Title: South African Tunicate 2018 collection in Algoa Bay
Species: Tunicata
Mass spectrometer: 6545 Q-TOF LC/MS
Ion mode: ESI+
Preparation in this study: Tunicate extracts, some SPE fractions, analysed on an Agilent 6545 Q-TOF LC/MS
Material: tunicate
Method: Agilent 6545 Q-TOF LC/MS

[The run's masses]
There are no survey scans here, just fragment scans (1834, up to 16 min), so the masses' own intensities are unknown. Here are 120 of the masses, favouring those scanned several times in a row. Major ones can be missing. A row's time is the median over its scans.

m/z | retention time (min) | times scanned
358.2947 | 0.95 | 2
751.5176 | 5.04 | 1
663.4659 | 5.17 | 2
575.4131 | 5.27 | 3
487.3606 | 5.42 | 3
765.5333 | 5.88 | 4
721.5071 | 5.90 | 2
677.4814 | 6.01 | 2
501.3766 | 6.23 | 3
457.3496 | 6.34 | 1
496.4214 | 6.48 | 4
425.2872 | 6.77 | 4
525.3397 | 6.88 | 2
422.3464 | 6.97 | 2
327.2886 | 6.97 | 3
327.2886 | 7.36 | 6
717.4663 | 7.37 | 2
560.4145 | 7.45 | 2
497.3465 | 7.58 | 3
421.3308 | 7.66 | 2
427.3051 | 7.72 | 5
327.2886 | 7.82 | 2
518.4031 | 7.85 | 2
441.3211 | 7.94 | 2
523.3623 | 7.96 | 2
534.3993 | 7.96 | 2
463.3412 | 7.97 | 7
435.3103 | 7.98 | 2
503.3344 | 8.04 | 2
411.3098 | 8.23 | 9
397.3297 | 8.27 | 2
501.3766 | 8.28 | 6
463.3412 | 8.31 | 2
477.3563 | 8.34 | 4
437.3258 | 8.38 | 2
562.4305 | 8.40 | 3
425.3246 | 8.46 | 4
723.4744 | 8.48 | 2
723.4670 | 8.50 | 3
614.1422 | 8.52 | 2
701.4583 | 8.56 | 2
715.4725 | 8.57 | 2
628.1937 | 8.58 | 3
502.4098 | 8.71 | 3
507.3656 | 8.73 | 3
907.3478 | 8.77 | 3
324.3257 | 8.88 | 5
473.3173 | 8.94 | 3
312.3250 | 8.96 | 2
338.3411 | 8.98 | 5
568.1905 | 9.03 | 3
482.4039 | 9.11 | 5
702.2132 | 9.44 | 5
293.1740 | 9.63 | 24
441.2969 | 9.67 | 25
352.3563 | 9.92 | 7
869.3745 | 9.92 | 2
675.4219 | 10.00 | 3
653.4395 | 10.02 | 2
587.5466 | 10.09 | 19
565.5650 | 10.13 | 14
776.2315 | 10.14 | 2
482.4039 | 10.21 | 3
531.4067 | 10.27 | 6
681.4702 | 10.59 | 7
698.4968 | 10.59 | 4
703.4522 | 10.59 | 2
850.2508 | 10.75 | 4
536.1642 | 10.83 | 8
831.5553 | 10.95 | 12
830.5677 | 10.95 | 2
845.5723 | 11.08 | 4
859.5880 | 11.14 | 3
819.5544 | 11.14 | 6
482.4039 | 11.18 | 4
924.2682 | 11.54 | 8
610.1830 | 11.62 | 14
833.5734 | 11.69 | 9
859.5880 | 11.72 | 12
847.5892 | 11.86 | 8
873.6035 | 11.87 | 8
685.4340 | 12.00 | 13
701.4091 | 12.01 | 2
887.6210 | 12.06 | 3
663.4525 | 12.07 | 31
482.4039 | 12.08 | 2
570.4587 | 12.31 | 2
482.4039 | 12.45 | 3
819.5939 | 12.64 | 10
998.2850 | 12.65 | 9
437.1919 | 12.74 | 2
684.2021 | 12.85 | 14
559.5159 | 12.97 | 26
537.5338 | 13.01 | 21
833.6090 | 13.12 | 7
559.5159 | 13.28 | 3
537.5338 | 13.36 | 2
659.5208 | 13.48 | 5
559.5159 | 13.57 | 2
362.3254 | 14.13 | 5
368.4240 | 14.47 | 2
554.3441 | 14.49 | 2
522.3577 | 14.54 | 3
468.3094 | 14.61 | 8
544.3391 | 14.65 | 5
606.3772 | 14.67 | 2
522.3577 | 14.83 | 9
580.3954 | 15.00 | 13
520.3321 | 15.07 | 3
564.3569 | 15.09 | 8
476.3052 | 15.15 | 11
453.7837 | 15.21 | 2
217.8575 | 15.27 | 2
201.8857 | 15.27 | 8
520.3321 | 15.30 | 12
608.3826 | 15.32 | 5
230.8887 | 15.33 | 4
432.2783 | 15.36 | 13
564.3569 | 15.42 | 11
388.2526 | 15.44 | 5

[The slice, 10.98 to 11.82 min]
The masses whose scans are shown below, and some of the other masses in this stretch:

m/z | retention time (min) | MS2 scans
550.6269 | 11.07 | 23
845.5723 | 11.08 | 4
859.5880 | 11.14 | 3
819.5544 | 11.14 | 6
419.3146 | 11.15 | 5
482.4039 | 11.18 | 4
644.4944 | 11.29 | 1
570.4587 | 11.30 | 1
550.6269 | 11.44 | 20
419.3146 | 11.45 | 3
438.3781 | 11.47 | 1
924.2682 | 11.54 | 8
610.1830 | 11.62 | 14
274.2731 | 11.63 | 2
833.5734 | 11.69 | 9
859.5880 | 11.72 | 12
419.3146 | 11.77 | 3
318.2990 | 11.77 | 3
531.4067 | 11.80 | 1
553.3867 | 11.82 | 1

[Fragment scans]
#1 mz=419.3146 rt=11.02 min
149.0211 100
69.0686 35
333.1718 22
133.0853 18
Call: C26H43O4+; most likely C26H42O4 as [M+H]+. No structure assigned. Much of the strong signal is not assigned to this ion.

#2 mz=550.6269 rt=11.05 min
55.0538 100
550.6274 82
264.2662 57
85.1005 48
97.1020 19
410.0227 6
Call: Best ion formula, uncertain: C38H80N+. (p = 0.51).
Assigned peaks:
55.0538 C4H7+
85.1005 C6H13+
97.1020 C7H13+
550.6274 C38H80N+ precursor

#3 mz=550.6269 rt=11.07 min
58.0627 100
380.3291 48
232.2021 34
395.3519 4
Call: Best ion formula, uncertain: C38H80N+. Much of the strong signal is not assigned to this ion.

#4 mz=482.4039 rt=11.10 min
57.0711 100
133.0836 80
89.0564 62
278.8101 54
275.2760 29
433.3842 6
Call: The ion is C25H56NO7+. This scan alone may not settle the call. Much of the strong signal is not assigned to this ion.

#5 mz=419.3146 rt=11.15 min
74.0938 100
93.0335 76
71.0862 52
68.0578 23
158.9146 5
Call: Best ion formula, uncertain: C26H43O4+. (p = 0.64).
Assigned peaks:
71.0862 C5H11+
93.0335 C6H5O+
Structure candidates for C26H42O4 [M+H]+, most likely first:
Diisononyl phthalate, CC(C)CCCCCCOC(=O)c1ccccc1C(=O)OCCCCCCC(C)C (0.37)
not listed (0.63)

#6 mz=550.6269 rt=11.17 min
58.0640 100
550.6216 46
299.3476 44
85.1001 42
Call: Best ion formula, uncertain: C38H80N+.

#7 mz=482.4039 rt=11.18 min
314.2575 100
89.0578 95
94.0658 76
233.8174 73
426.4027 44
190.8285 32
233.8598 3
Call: Best ion formula, uncertain: C25H56NO7+. This scan alone may not settle the call. Much of the strong signal is not assigned to this ion.

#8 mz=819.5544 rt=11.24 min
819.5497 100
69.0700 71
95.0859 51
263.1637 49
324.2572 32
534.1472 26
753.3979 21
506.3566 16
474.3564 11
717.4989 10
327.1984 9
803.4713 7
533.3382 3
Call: Low-mass fragments fit 95.0859 C7H11+, 69.0700 C5H9+.

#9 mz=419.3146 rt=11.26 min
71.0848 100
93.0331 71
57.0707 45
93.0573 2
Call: C26H43O4+; most likely C26H42O4 as [M+H]+. No structure assigned. (p = 0.83).
Assigned peaks:
57.0707 C4H9+
71.0848 C5H11+
93.0331 C6H5O+

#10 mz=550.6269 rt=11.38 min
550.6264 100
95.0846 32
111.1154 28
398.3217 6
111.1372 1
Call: Best ion formula, uncertain: C38H80N+.

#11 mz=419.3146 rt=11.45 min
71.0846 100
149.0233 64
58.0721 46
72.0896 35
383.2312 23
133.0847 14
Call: C26H43O4+; most likely C26H42O4 as [M+H]+. No structure assigned. (p = 0.74). Class: Benzene and substituted derivatives.
Assigned peaks:
71.0846 C5H11+
149.0233 C8H5O3+

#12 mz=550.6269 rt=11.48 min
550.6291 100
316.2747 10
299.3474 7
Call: The ion is C38H80N+. This scan alone may not settle the call.

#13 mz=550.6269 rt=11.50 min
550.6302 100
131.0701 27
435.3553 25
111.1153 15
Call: Best ion formula, uncertain: C38H80N+.

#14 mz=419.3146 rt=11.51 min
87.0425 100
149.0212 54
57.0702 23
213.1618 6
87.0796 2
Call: Best ion formula, uncertain: C26H43O4+. Much of the strong signal is not assigned to this ion.

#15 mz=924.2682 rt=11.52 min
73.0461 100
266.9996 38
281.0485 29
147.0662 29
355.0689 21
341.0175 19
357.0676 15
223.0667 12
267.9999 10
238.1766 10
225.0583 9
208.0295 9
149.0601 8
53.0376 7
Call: Low-mass fragments fit 53.0376 C4H5+.

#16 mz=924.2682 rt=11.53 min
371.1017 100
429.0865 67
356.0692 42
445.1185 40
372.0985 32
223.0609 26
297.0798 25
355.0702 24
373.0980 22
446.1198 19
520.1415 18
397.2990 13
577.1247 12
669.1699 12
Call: Likely siloxane background ion. (p = 0.95)

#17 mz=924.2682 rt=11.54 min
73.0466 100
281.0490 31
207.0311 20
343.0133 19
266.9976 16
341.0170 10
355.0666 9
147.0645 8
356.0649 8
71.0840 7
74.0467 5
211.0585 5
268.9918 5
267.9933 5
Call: Likely siloxane background ion. (p = 0.95)

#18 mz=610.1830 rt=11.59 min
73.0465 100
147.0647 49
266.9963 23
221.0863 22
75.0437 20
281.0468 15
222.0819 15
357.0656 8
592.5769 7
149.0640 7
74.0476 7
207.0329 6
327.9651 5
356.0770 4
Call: Likely siloxane background ion. (p = 0.95)

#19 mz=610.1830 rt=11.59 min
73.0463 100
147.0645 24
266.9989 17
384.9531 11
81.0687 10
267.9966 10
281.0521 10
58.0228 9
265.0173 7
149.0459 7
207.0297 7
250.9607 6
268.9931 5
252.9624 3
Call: Likely siloxane background ion. (p = 0.95)

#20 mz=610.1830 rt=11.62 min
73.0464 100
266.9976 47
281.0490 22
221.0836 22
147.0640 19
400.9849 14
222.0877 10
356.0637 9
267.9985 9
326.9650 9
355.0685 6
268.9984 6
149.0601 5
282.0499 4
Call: Likely siloxane background ion. (p = 0.95)

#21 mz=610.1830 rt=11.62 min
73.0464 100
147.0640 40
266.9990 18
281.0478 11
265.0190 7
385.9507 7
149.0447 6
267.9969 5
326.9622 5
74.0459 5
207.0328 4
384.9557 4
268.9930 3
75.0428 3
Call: Likely siloxane background ion. (p = 0.95)

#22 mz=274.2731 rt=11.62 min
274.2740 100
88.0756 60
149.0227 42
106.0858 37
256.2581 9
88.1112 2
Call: Tentatively Lauryldiethanolamine, CCCCCCCCCCCCN(CCO)CCO or a related isomer (C16H35NO2, [M+H]+). (p = 0.53).
Assigned peaks:
88.0756 C4H10NO+
106.0858 C4H12NO2+
274.2740 C16H36NO2+ precursor
Structure candidates, most likely first:
Lauryldiethanolamine, CCCCCCCCCCCCN(CCO)CCO as [M+H]+ (0.48)
Palmitic acid, CCCCCCCCCCCCCCCC(=O)O as [M+NH4]+ (0.41)
not listed (0.11)

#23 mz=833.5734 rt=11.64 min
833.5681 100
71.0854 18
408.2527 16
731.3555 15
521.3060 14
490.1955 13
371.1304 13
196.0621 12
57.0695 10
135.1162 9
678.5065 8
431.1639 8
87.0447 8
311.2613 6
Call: Low-mass fragments fit 135.1162 C10H15+, 87.0447 C4H7O2+, 71.0854 C5H11+, 57.0695 C4H9+.

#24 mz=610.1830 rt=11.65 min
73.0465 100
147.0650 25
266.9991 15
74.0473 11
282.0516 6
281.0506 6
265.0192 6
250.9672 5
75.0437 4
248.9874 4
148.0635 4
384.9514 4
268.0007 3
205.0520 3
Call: Likely siloxane background ion. (p = 0.95)

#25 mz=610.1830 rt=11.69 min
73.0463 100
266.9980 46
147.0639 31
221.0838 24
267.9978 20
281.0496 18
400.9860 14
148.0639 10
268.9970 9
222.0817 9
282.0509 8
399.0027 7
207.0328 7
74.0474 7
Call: Likely siloxane background ion. (p = 0.95)

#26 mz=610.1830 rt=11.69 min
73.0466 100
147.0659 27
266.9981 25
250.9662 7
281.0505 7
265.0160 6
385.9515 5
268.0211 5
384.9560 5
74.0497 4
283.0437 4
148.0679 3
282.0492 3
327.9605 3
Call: Likely siloxane background ion. (p = 0.95)

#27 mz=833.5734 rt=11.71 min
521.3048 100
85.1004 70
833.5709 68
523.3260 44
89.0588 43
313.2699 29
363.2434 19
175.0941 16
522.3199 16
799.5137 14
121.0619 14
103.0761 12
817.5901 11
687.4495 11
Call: Low-mass fragments fit 103.0761 C5H11O2+, 89.0588 C4H9O2+, 85.1004 C6H13+. Possible markers: 89.0588 (polyethylene glycol unit).

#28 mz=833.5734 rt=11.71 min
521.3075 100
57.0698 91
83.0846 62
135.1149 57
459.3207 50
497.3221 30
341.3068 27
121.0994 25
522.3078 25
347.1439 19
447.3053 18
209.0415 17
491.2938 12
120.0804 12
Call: Low-mass fragments fit 120.0804 C8H10N+, 83.0846 C6H11+, 57.0698 C4H9+.

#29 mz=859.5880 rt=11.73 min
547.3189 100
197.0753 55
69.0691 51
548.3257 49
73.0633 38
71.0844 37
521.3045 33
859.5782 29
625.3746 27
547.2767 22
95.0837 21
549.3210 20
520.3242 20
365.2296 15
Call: Low-mass fragments fit 69.0691 C5H9+.

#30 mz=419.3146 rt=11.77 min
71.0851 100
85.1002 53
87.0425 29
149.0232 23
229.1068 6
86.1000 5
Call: Likely Diisononyl phthalate, CC(C)CCCCCCOC(=O)c1ccccc1C(=O)OCCCCCCC(C)C or a close isomer (C26H42O4, [M+H]+). (p = 0.79). Class: Benzene and substituted derivatives.
Assigned peaks:
71.0851 C5H11+
85.1002 C6H13+
149.0232 C8H5O3+
Structure candidates for C26H42O4 [M+H]+, most likely first:
Diisononyl phthalate, CC(C)CCCCCCOC(=O)c1ccccc1C(=O)OCCCCCCC(C)C (0.40)
Bis(3,5,5-trimethylhexyl) phthalate, CC(CCOC(=O)c1ccccc1C(=O)OCCC(C)CC(C)(C)C)CC(C)(C)C (0.09)
bis(2,4-dimethylheptyl) benzene-1,2-dicarboxylate, CCCC(C)CC(C)COC(=O)c1ccccc1C(=O)OCC(C)CC(C)CCC (0.05)
Dinonyl phthalate, CCCCCCCCCOC(=O)c1ccccc1C(=O)OCCCCCCCCC (0.04)
not listed (0.42)

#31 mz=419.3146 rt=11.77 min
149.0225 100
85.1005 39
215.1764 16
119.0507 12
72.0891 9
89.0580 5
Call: Likely Diisononyl phthalate, CC(C)CCCCCCOC(=O)c1ccccc1C(=O)OCCCCCCC(C)C or a close isomer (C26H42O4, [M+H]+). (p = 0.82). Class: Benzene and substituted derivatives.
Assigned peaks:
85.1005 C6H13+
149.0225 C8H5O3+
Structure candidates for C26H42O4 [M+H]+, most likely first:
Diisononyl phthalate, CC(C)CCCCCCOC(=O)c1ccccc1C(=O)OCCCCCCC(C)C (0.31)
Bis(3,5,5-trimethylhexyl) phthalate, CC(CCOC(=O)c1ccccc1C(=O)OCCC(C)CC(C)(C)C)CC(C)(C)C (0.04)
not listed (0.65)

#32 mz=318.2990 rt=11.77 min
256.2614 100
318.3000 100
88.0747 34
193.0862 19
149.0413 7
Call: The ion is C18H40NO3+. This scan alone may not settle the call.

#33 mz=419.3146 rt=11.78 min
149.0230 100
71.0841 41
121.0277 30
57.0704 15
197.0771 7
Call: Tentatively Diisononyl phthalate, CC(C)CCCCCCOC(=O)c1ccccc1C(=O)OCCCCCCC(C)C or a related isomer (C26H42O4, [M+H]+). (p = 0.58). Class: Benzene and substituted derivatives.
Assigned peaks:
57.0704 C4H9+
121.0277 C7H5O2+
149.0230 C8H5O3+

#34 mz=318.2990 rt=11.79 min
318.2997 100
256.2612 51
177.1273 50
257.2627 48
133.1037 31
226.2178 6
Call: The ion is C18H40NO3+. This scan alone may not settle the call.

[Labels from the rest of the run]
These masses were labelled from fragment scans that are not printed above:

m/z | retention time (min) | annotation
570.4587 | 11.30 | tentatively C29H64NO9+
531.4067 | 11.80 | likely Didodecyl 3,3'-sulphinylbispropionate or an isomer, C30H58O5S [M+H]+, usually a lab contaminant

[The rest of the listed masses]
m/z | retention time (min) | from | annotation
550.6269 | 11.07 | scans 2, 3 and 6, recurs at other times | tentatively C38H80N+ (perhaps background, or a peak's tail)
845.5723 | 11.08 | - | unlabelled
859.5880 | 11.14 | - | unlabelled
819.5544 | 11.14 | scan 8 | unlabelled
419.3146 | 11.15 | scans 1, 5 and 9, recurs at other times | probably C26H42O4 [M+H]+ (the spectrum may be mixed) (perhaps background, or a peak's tail)
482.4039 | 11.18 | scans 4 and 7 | probably C25H56NO7+ (the spectrum may be mixed)
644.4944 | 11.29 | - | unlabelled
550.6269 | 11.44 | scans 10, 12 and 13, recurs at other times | tentatively C38H80N+ (perhaps background, or a peak's tail)
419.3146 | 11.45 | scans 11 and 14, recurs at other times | probably C26H42O4 [M+H]+ (perhaps background, or a peak's tail)
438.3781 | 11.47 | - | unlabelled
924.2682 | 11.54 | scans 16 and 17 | probably a siloxane background ion
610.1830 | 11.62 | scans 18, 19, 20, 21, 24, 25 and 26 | probably a siloxane background ion
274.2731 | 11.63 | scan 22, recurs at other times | tentatively Lauryldiethanolamine or an isomer, C16H35NO2 [M+H]+, usually a lab contaminant (perhaps background, or a peak's tail)
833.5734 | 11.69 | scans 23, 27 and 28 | unlabelled
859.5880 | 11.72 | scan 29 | unlabelled
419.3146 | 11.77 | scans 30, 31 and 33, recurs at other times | likely Diisononyl phthalate or an isomer, C26H42O4 [M+H]+, usually a lab contaminant (perhaps background, or a peak's tail)
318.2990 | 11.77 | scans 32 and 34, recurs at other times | probably C18H40NO3+ (perhaps background, or a peak's tail)
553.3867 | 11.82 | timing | probably [M+Na]+ of the molecule that gives 531.4067 (likely Didodecyl 3,3'-sulphinylbispropionate or an isomer), usually a lab contaminant

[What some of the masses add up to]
- At 11.80 min, 2 masses probably come from one molecule, likely Didodecyl 3,3'-sulphinylbispropionate or an isomer (C30H58O5S), usually a lab contaminant: 531.4067 [M+H]+ and 553.3867 [M+Na]+.